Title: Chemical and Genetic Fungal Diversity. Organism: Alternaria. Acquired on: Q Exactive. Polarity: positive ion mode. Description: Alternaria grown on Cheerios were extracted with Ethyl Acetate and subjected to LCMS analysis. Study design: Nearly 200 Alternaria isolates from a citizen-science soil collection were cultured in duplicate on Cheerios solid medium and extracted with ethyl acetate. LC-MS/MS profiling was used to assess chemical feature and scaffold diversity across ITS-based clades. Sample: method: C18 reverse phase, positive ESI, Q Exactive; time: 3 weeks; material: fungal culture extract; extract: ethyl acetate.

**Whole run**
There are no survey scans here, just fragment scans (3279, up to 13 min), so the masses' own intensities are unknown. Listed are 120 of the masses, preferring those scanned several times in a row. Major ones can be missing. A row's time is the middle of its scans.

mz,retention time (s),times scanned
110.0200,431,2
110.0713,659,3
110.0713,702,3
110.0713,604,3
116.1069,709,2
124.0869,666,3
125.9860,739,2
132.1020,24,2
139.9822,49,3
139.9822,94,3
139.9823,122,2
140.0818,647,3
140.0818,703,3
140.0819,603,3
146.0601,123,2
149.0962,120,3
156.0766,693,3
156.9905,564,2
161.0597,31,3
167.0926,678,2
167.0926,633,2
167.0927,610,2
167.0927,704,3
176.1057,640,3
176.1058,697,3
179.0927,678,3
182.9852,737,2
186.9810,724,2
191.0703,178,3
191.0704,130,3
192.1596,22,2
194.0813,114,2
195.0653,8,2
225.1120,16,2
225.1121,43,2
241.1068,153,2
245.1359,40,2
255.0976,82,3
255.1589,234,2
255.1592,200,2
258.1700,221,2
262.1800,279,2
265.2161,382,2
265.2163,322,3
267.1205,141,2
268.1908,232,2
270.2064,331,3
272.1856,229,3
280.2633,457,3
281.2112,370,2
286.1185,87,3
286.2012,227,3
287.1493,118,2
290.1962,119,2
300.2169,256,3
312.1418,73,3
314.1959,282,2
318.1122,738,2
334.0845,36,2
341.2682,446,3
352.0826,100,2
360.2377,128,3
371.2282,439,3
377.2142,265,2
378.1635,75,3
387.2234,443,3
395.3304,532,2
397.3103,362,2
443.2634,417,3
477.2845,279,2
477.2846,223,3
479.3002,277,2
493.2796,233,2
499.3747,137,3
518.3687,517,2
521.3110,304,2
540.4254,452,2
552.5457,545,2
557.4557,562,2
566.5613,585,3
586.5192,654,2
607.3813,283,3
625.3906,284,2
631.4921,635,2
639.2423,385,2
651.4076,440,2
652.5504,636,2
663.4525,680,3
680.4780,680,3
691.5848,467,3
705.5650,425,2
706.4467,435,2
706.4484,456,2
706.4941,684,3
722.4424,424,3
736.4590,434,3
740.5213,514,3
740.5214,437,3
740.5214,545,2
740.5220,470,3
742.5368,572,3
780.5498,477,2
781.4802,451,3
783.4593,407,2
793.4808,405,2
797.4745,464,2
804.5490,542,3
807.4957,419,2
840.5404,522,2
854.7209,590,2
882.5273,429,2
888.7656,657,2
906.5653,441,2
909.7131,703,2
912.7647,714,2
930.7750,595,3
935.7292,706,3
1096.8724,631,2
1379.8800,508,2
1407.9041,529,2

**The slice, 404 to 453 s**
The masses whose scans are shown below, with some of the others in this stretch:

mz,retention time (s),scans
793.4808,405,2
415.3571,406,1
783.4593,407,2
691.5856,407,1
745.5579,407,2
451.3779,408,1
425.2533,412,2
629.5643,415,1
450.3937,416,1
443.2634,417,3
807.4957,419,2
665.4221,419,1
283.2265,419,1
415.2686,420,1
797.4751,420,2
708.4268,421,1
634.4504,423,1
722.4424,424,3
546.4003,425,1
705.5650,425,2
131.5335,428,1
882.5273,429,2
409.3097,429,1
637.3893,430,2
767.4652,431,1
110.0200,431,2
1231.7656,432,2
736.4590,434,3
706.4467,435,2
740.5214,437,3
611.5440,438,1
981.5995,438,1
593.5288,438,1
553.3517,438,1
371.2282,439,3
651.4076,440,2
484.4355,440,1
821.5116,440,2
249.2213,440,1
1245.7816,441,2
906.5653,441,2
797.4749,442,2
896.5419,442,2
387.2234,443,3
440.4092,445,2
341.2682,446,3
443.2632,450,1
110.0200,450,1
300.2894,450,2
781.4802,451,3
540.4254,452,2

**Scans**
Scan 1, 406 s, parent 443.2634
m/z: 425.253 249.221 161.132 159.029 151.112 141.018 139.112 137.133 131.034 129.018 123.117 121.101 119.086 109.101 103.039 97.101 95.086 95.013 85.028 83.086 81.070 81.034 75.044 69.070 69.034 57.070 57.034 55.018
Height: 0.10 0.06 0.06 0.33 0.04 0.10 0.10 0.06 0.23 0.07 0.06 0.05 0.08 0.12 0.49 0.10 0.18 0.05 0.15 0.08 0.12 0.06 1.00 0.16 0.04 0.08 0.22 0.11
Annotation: Best ion formula, uncertain: C23H39O8+.
Fragment ions: m/z 55.018 C3H3O+ | m/z 57.034 C3H5O+ | m/z 57.070 C4H9+ | m/z 69.034 C4H5O+ | m/z 69.070 C5H9+ | m/z 75.044 C3H7O2+ | m/z 81.034 C5H5O+ | m/z 81.070 C6H9+ | m/z 83.086 C6H11+ | m/z 85.028 C4H5O2+ | m/z 95.013 C5H3O2+ | m/z 95.086 C7H11+ | m/z 97.101 C7H13+ | m/z 103.039 C4H7O3+ | m/z 109.101 C8H13+ | m/z 119.086 C9H11+ | m/z 123.117 C9H15+ | m/z 129.018 C5H5O4+ | m/z 131.034 C5H7O4+ | m/z 137.133 C10H17+ | m/z 139.112 C9H15O+ | m/z 141.018 C6H5O4+ | m/z 151.112 C10H15O+ | m/z 159.029 C6H7O5+ | m/z 161.132 C12H17+ | m/z 249.221 C17H29O+ (C6H10O7 lost) | m/z 425.253 C23H37O7+ (H2O lost)

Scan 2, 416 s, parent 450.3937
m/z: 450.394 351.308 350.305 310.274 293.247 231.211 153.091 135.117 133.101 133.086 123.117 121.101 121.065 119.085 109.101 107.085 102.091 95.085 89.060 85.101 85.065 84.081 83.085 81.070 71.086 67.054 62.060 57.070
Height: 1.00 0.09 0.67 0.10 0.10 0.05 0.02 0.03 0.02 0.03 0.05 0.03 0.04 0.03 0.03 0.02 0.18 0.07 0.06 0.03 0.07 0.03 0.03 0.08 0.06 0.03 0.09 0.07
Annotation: Best ion formula, uncertain: C28H52NO3+.
Fragment ions: m/z 57.070 C4H9+ | m/z 62.060 C2H8NO+ | m/z 67.054 C5H7+ | m/z 71.086 C5H11+ | m/z 81.070 C6H9+ | m/z 83.085 C6H11+ | m/z 84.081 C5H10N+ | m/z 85.065 C5H9O+ | m/z 85.101 C6H13+ | m/z 95.085 C7H11+ | m/z 102.091 C5H12NO+ | m/z 109.101 C8H13+ | m/z 119.085 C9H11+ | m/z 121.065 C8H9O+ | m/z 123.117 C9H15+ | m/z 135.117 C10H15+ | m/z 231.211 C17H27+ | m/z 293.247 C19H33O2+ (C9H19NO lost) | m/z 310.274 C19H36NO2+ (C9H16O lost) | m/z 350.305 C22H40NO2+ (C6H12O lost) | m/z 450.394 C28H52NO3+ (precursor)

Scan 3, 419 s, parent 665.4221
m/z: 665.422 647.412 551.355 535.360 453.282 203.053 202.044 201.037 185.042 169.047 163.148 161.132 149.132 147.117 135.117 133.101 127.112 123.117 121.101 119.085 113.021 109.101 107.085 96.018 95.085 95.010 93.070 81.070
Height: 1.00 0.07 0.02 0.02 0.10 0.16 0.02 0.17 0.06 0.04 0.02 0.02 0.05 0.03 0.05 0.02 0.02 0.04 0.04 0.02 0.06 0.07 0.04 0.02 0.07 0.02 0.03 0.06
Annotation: Mass differences fit H2O to 647.412. Tentative formulas, best first: C35H62NaO10+, score 0.68. Top candidate: [M+Na]+ of C35H62O10. If C35H62NaO10+: peaks explained: 647.412 C35H60NaO9+, 551.355 C29H52NaO8+, 535.360 C29H52NaO7+, 453.282 C23H42NaO7+, 203.053 C6H12NaO6+, 201.037 C6H10NaO6+, 185.042 C6H10NaO5+, 169.047 C6H10NaO4+, 163.148 C12H19+, 161.132 C12H17+, 149.132 C11H17+, 147.117 C11H15+, 135.117 C10H15+, 133.101 C10H13+, 127.112 C8H15O+, 123.117 C9H15+, 119.085 C9H11+, 113.021 C3H6NaO3+, 109.101 C8H13+, 107.085 C8H11+, 95.085 C7H11+, 95.010 C3H4NaO2+, 93.070 C7H9+, 81.070 C6H9+. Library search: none.

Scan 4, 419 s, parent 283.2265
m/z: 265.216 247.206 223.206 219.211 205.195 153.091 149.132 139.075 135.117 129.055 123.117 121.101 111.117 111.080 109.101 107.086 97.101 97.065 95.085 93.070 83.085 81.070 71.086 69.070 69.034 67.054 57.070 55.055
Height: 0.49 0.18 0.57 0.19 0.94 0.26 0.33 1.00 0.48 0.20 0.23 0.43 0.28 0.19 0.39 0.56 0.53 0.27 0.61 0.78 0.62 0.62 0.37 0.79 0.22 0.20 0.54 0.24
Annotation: Level 3: related to the [M+H-H2O]+ ion of 16-hydroxypalmitic acid, O=C(O)CCCCCCCCCCCCCCCO, with +CO (+27.9949 Da). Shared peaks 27, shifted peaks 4. Ion formula C17H31O3+. The scaffold is a hypothesis.
Fragment ions: m/z 55.055 C4H7+ | m/z 57.070 C4H9+ | m/z 67.054 C5H7+ | m/z 69.034 C4H5O+ | m/z 69.070 C5H9+ | m/z 71.086 C5H11+ | m/z 81.070 C6H9+ | m/z 83.085 C6H11+ | m/z 93.070 C7H9+ (C10H22O3 lost) | m/z 95.085 C7H11+ (C10H20O3 lost) | m/z 97.065 C6H9O+ (C11H22O2 lost) | m/z 97.101 C7H13+ (C10H18O3 lost) | m/z 107.086 C8H11+ (C9H20O3 lost) | m/z 109.101 C8H13+ (C9H18O3 lost) | m/z 111.080 C7H11O+ (C10H20O2 lost) | m/z 111.117 C8H15+ (C9H16O3 lost) | m/z 123.117 C9H15+ (C8H16O3 lost) | m/z 135.117 C10H15+ (C7H16O3 lost) | m/z 139.075 C8H11O2+ (C9H20O lost) | m/z 149.132 C11H17+ (C6H14O3 lost) | m/z 153.091 C9H13O2+ (C8H18O lost) | m/z 219.211 C16H27+ (CH2O2 + H2O lost) | m/z 223.206 C15H27O+ (C2H4O2 lost) | m/z 247.206 C17H27O+ (2 H2O lost) | m/z 265.216 C17H29O2+ (H2O lost)

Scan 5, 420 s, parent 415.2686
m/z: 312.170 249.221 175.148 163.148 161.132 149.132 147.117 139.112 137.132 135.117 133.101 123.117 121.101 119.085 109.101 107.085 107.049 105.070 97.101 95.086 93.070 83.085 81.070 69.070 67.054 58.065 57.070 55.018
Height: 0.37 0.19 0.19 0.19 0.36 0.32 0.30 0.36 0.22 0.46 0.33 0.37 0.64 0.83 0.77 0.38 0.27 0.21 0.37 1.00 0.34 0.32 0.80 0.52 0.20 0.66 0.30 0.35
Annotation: The ion is C22H39O7+.
Fragment ions: m/z 55.018 C3H3O+ | m/z 57.070 C4H9+ | m/z 67.054 C5H7+ | m/z 69.070 C5H9+ | m/z 81.070 C6H9+ | m/z 83.085 C6H11+ | m/z 93.070 C7H9+ | m/z 95.086 C7H11+ | m/z 97.101 C7H13+ | m/z 105.070 C8H9+ | m/z 107.049 C7H7O+ | m/z 107.085 C8H11+ | m/z 109.101 C8H13+ | m/z 119.085 C9H11+ | m/z 123.117 C9H15+ | m/z 133.101 C10H13+ | m/z 135.117 C10H15+ | m/z 137.132 C10H17+ | m/z 139.112 C9H15O+ | m/z 147.117 C11H15+ | m/z 149.132 C11H17+ | m/z 161.132 C12H17+ | m/z 163.148 C12H19+ | m/z 175.148 C13H19+ | m/z 249.221 C17H29O+ (C5H10O6 lost)

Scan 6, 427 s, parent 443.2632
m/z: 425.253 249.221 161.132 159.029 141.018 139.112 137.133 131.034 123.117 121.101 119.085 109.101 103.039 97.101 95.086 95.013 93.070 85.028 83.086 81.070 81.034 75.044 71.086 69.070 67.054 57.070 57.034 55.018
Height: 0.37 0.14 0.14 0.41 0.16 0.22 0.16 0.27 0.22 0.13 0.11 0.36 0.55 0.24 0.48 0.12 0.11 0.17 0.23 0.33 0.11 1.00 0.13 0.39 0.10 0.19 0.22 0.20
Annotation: Best ion formula, uncertain: C23H39O8+.
Fragment ions: m/z 55.018 C3H3O+ | m/z 57.034 C3H5O+ | m/z 57.070 C4H9+ | m/z 67.054 C5H7+ | m/z 69.070 C5H9+ | m/z 71.086 C5H11+ | m/z 75.044 C3H7O2+ | m/z 81.034 C5H5O+ | m/z 81.070 C6H9+ | m/z 83.086 C6H11+ | m/z 85.028 C4H5O2+ | m/z 93.070 C7H9+ | m/z 95.013 C5H3O2+ | m/z 95.086 C7H11+ | m/z 97.101 C7H13+ | m/z 103.039 C4H7O3+ | m/z 109.101 C8H13+ | m/z 119.085 C9H11+ | m/z 123.117 C9H15+ | m/z 131.034 C5H7O4+ | m/z 137.133 C10H17+ | m/z 139.112 C9H15O+ | m/z 141.018 C6H5O4+ | m/z 159.029 C6H7O5+ | m/z 161.132 C12H17+ | m/z 249.221 C17H29O+ (C6H10O7 lost) | m/z 425.253 C23H37O7+ (H2O lost)

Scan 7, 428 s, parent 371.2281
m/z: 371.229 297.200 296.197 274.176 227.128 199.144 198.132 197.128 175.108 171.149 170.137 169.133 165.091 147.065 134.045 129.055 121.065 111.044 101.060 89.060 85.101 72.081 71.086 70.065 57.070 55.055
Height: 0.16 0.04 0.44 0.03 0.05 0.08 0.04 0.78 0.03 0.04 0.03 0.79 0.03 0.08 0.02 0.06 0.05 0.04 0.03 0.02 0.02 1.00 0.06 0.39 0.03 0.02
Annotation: C17H31N4O5+; most likely C17H30N4O5 as [M+H]+. No structure assigned. Class: Polypeptides.
Possible structures for C17H30N4O5 [M+H]+ (probability): 22% CC(C)C(NC(=O)C1CCCN1)C(=O)NC(C(=O)NCC(=O)O)C(C)C (in silico) | 78% something else
Fragment ions: m/z 70.065 C4H8N+ | m/z 71.086 C5H11+ | m/z 72.081 C4H10N+ | m/z 121.065 C8H9O+ | m/z 129.055 C6H9O3+ | m/z 147.065 C6H11O4+ | m/z 169.133 C9H17N2O+ | m/z 171.149 C9H19N2O+ | m/z 197.128 C10H17N2O2+ (C7H14N2O3 lost) | m/z 199.144 C10H19N2O2+ (C7H12N2O3 lost) | m/z 227.128 C12H19O4+ (C5H12N4O lost) | m/z 296.197 C15H26N3O3+ (C2H5NO2 lost) | m/z 371.229 C17H31N4O5+ (precursor)

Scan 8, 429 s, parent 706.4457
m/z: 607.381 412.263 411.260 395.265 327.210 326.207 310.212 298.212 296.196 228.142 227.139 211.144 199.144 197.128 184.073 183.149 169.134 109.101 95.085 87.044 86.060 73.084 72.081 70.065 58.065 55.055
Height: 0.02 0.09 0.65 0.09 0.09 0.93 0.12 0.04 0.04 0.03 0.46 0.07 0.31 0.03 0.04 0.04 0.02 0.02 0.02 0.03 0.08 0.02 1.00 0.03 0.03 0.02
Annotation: Best ion formula, uncertain: C35H60N7O8+.
Fragment ions: m/z 72.081 C4H10N+ | m/z 86.060 C4H8NO+ | m/z 199.144 C10H19N2O2+ | m/z 211.144 C11H19N2O2+ | m/z 227.139 C11H19N2O3+ | m/z 310.212 C16H28N3O3+ | m/z 326.207 C16H28N3O4+ | m/z 411.260 C20H35N4O5+

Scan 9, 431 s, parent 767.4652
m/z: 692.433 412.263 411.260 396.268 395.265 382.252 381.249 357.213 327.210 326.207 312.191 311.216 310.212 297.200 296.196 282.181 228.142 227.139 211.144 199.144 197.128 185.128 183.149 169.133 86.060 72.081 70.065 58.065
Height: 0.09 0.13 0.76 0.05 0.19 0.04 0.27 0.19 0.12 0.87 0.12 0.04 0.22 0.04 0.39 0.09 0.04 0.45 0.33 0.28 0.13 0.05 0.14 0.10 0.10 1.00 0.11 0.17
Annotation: Low-mass fragments fit 169.133 C9H17N2O+, 86.060 C4H8NO+, 72.081 C4H10N+, 70.065 C4H8N+, 58.065 C3H8N+. No formula scored well. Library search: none.

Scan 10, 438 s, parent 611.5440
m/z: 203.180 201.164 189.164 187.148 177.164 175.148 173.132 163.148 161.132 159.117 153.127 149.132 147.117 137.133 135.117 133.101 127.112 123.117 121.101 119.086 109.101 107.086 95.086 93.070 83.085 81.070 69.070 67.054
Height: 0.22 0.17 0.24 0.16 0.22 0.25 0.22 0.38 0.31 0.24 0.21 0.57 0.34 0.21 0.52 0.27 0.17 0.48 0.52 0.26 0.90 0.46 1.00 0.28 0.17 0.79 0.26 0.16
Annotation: Low-mass fragments fit 173.132 C13H17+, 163.148 C12H19+, 161.132 C12H17+, 159.117 C12H15+, 153.127 C10H17O+, 149.132 C11H17+, 147.117 C11H15+, 137.133 C10H17+, 135.117 C10H15+, 133.101 C10H13+, 127.112 C8H15O+, 123.117 C9H15+, 119.086 C9H11+, 109.101 C8H13+, 107.086 C8H11+, 95.086 C7H11+, 93.070 C7H9+, 83.085 C6H11+, 81.070 C6H9+, 69.070 C5H9+, 67.054 C5H7+. Tentative formulas, best first: C38H75O3S+, score 0.09. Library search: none.

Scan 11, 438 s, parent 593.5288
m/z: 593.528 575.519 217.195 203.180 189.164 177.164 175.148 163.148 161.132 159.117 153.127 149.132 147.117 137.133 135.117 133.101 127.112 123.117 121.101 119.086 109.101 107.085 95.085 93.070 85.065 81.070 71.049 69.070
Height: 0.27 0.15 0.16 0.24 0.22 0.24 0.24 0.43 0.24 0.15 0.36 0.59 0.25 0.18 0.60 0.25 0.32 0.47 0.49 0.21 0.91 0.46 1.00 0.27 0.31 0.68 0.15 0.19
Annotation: Best ion formula, uncertain: C41H69O2+.
Fragment ions: m/z 69.070 C5H9+ | m/z 71.049 C4H7O+ | m/z 81.070 C6H9+ | m/z 85.065 C5H9O+ | m/z 93.070 C7H9+ | m/z 95.085 C7H11+ | m/z 107.085 C8H11+ | m/z 109.101 C8H13+ | m/z 119.086 C9H11+ | m/z 123.117 C9H15+ | m/z 127.112 C8H15O+ | m/z 133.101 C10H13+ | m/z 135.117 C10H15+ | m/z 137.133 C10H17+ | m/z 147.117 C11H15+ | m/z 149.132 C11H17+ | m/z 153.127 C10H17O+ | m/z 159.117 C12H15+ | m/z 161.132 C12H17+ | m/z 163.148 C12H19+ | m/z 175.148 C13H19+ | m/z 177.164 C13H21+ | m/z 189.164 C14H21+ | m/z 203.180 C15H23+ | m/z 217.195 C16H25+ | m/z 575.519 C41H67O+ (H2O lost) | m/z 593.528 C41H69O2+ (precursor)

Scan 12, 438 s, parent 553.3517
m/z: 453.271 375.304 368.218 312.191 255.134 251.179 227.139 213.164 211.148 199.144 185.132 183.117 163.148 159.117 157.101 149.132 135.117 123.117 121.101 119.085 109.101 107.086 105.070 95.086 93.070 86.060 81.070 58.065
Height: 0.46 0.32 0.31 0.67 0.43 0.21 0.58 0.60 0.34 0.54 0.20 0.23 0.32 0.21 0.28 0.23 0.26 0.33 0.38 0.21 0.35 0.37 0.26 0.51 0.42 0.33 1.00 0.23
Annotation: Low-mass fragments fit 163.148 C12H19+, 159.117 C12H15+, 157.101 C12H13+, 149.132 C11H17+, 135.117 C10H15+, 123.117 C9H15+, 119.085 C9H11+, 109.101 C8H13+, 107.086 C8H11+, 105.070 C8H9+, 95.086 C7H11+, 93.070 C7H9+, 86.060 C4H8NO+, 81.070 C6H9+, 58.065 C3H8N+. No formula scored well. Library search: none.

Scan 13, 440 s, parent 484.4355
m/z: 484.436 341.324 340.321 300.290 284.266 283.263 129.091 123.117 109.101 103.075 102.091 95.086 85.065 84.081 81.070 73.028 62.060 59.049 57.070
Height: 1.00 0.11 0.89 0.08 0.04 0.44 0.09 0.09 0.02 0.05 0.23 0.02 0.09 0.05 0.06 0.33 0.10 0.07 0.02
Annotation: Best ion formula, uncertain: C29H58NO4+.
Fragment ions: m/z 59.049 C3H7O+ | m/z 62.060 C2H8NO+ | m/z 73.028 C3H5O2+ | m/z 81.070 C6H9+ | m/z 84.081 C5H10N+ | m/z 85.065 C5H9O+ | m/z 102.091 C5H12NO+ | m/z 103.075 C5H11O2+ | m/z 123.117 C9H15+ | m/z 129.091 C7H13O2+ | m/z 283.263 C18H35O2+ | m/z 300.290 C18H38NO2+ (C11H20O2 lost) | m/z 340.321 C21H42NO2+ (C8H16O2 lost) | m/z 484.436 C29H58NO4+ (precursor)

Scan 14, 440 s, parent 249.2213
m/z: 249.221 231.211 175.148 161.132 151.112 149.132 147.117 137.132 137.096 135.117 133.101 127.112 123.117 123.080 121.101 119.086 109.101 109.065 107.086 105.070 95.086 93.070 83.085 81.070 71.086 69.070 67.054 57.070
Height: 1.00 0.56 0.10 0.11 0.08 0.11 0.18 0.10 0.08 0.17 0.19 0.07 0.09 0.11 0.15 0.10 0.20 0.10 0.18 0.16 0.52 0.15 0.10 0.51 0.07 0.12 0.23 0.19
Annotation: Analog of b-Caryophyllene oxide (C=C1CCC2OC2(C)CCC2C1CC2(C)C); mass difference +28.0313, +C2H4. (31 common, 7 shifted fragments) That gives C17H28O ([M+H]+). The link is tentative.
Fragment ions: m/z 57.070 C4H9+ (C13H20O lost) | m/z 67.054 C5H7+ (C12H22O lost) | m/z 69.070 C5H9+ (C12H20O lost) | m/z 81.070 C6H9+ (C11H20O lost) | m/z 83.085 C6H11+ (C11H18O lost) | m/z 93.070 C7H9+ (C10H20O lost) | m/z 95.086 C7H11+ (C10H18O lost) | m/z 105.070 C8H9+ (C9H20O lost) | m/z 107.086 C8H11+ (C9H18O lost) | m/z 109.065 C7H9O+ (C10H20 lost) | m/z 109.101 C8H13+ (C9H16O lost) | m/z 119.086 C9H11+ (C8H18O lost) | m/z 123.080 C8H11O+ (C9H18 lost) | m/z 123.117 C9H15+ (C8H14O lost) | m/z 133.101 C10H13+ (C7H16O lost) | m/z 135.117 C10H15+ (C7H14O lost) | m/z 137.096 C9H13O+ (C8H16 lost) | m/z 137.132 C10H17+ (C7H12O lost) | m/z 147.117 C11H15+ (C6H14O lost) | m/z 149.132 C11H17+ (C6H12O lost) | m/z 151.112 C10H15O+ (C7H14 lost) | m/z 161.132 C12H17+ (C5H12O lost) | m/z 175.148 C13H19+ (C4H10O lost) | m/z 231.211 C17H27+ (H2O lost) | m/z 249.221 C17H29O+ (precursor)

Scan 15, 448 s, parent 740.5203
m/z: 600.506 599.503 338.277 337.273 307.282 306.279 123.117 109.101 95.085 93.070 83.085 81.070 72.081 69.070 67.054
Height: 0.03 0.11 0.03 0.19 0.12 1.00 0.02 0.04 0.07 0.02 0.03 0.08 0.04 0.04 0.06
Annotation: Tentatively LNAPE 18:2/N-18:2, CCCCCC=CCC=CCCCCCCCC(=O)NCCOP(=O)(O)OCC(O)COC(=O)CCCCCCCC=CCC=CCCCCC or a related isomer (C41H74NO8P, [M+H]+). Class: Glycerophospholipids.
Fragment ions: m/z 67.054 C5H7+ | m/z 81.070 C6H9+ | m/z 95.085 C7H11+ | m/z 306.279 C20H36NO+ | m/z 337.273 C21H37O3+ | m/z 599.503 C39H67O4+ (C2H8NO4P lost)

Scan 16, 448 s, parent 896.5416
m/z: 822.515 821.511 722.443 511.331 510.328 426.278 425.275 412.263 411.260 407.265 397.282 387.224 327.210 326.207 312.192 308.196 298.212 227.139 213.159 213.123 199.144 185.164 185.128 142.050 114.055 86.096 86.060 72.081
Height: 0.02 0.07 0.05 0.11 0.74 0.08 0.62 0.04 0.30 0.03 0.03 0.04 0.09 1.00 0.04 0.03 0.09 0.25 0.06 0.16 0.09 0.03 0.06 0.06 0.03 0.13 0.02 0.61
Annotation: Low-mass fragments fit 142.050 C6H8NO3+, 86.096 C5H12N+, 72.081 C4H10N+. No formula scored well. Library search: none.

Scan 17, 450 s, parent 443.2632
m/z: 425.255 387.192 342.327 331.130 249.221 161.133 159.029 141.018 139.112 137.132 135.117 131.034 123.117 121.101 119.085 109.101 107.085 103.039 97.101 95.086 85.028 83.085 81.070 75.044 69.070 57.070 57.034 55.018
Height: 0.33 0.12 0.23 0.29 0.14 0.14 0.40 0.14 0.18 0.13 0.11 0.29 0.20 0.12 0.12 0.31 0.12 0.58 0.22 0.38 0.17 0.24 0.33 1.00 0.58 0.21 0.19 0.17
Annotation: C23H39O8+; most likely C23H38O8 as [M+H]+. No structure assigned.
Fragment ions: m/z 55.018 C3H3O+ | m/z 57.034 C3H5O+ | m/z 57.070 C4H9+ | m/z 69.070 C5H9+ | m/z 75.044 C3H7O2+ | m/z 81.070 C6H9+ | m/z 83.085 C6H11+ | m/z 85.028 C4H5O2+ | m/z 95.086 C7H11+ | m/z 97.101 C7H13+ | m/z 103.039 C4H7O3+ | m/z 107.085 C8H11+ | m/z 109.101 C8H13+ | m/z 119.085 C9H11+ | m/z 123.117 C9H15+ | m/z 131.034 C5H7O4+ | m/z 135.117 C10H15+ | m/z 137.132 C10H17+ | m/z 139.112 C9H15O+ | m/z 141.018 C6H5O4+ | m/z 159.029 C6H7O5+ | m/z 161.133 C12H17+ | m/z 249.221 C17H29O+ (C6H10O7 lost) | m/z 425.255 C23H37O7+ (H2O lost)

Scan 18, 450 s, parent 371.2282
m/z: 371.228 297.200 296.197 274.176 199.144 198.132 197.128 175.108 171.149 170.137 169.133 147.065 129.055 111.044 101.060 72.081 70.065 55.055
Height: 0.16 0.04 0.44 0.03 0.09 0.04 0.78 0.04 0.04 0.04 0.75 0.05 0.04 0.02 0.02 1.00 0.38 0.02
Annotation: C17H31N4O5+; most likely C17H30N4O5 as [M+H]+. No structure assigned. Class: Polypeptides.
Possible structures for C17H30N4O5 [M+H]+ (probability): 22% CC(C)C(NC(=O)C1CCCN1)C(=O)NC(C(=O)NCC(=O)O)C(C)C (in silico) | 78% something else
Fragment ions: m/z 70.065 C4H8N+ | m/z 72.081 C4H10N+ | m/z 129.055 C6H9O3+ | m/z 147.065 C6H11O4+ | m/z 169.133 C9H17N2O+ | m/z 171.149 C9H19N2O+ | m/z 197.128 C10H17N2O2+ (C7H14N2O3 lost) | m/z 199.144 C10H19N2O2+ (C7H12N2O3 lost) | m/z 296.197 C15H26N3O3+ (C2H5NO2 lost) | m/z 371.228 C17H31N4O5+ (precursor)

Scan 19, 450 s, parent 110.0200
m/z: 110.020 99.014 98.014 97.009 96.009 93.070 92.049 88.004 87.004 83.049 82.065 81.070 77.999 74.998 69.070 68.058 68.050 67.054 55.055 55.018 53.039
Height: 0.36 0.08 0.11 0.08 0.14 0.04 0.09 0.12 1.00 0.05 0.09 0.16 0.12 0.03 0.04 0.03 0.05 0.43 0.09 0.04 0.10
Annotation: Likely inorganic or metal-containing ion. This scan alone may not settle the call.

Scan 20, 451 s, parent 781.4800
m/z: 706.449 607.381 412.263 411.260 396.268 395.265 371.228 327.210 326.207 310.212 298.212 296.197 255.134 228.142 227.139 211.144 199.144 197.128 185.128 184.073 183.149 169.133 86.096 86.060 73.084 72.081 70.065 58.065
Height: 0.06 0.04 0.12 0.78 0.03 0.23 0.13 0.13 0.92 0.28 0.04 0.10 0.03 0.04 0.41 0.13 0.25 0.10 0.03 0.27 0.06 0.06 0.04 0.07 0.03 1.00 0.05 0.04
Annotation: Best ion formula, uncertain: C37H65N8O10+. This scan alone may not settle the call.
Fragment ions: m/z 58.065 C3H8N+ | m/z 70.065 C4H8N+ | m/z 72.081 C4H10N+ | m/z 86.060 C4H8NO+ | m/z 169.133 C9H17N2O+ | m/z 183.149 C10H19N2O+ | m/z 197.128 C10H17N2O2+ | m/z 199.144 C10H19N2O2+ | m/z 211.144 C11H19N2O2+ | m/z 227.139 C11H19N2O3+ | m/z 296.197 C15H26N3O3+ | m/z 310.212 C16H28N3O3+ | m/z 326.207 C16H28N3O4+ | m/z 607.381 C30H51N6O7+ (C7H14N2O3 lost) | m/z 706.449 C35H60N7O8+ (C2H5NO2 lost)

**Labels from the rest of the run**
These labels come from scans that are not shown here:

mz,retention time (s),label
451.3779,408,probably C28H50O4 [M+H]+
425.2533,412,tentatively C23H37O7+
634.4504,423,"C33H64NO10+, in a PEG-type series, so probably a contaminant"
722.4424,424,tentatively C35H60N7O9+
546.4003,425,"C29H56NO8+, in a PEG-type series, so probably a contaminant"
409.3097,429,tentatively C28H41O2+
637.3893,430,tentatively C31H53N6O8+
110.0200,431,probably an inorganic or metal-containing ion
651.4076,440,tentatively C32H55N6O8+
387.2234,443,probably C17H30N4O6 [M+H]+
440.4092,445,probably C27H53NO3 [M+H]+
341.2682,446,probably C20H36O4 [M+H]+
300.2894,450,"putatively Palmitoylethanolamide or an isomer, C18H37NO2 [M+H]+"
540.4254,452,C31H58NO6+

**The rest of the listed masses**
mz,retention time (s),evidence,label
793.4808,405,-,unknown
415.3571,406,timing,probably [M+H-2H2O]+ of the molecule that gives 451.3779 (C28H50O4)
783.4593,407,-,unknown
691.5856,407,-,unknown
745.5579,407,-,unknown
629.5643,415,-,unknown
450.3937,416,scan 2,tentatively C28H52NO3+
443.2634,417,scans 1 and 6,tentatively C23H39O8+
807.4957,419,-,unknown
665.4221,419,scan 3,unknown
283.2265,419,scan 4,C17H31O3+
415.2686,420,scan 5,C22H39O7+
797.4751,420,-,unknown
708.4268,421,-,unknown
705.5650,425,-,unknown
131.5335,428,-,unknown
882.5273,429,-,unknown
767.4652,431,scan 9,unknown
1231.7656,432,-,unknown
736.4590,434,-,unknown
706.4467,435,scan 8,tentatively C35H60N7O8+
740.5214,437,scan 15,"tentatively LNAPE 18:2/N-18:2 or an isomer, C41H74NO8P [M+H]+"
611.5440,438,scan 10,unknown
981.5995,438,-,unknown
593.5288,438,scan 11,tentatively C41H69O2+
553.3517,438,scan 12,unknown
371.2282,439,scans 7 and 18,probably C17H30N4O5 [M+H]+
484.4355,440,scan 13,tentatively C29H58NO4+
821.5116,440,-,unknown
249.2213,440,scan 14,probably C17H28O [M+H]+
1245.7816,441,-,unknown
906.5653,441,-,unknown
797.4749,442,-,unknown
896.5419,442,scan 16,unknown
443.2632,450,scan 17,probably C23H38O8 [M+H]+
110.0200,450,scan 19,probably an inorganic or metal-containing ion
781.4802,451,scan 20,tentatively C37H65N8O10+

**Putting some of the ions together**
- At 408 s, 2 masses probably come from one molecule, C28H50O4: 451.3779 [M+H]+ and 415.3571 [M+H-2H2O]+.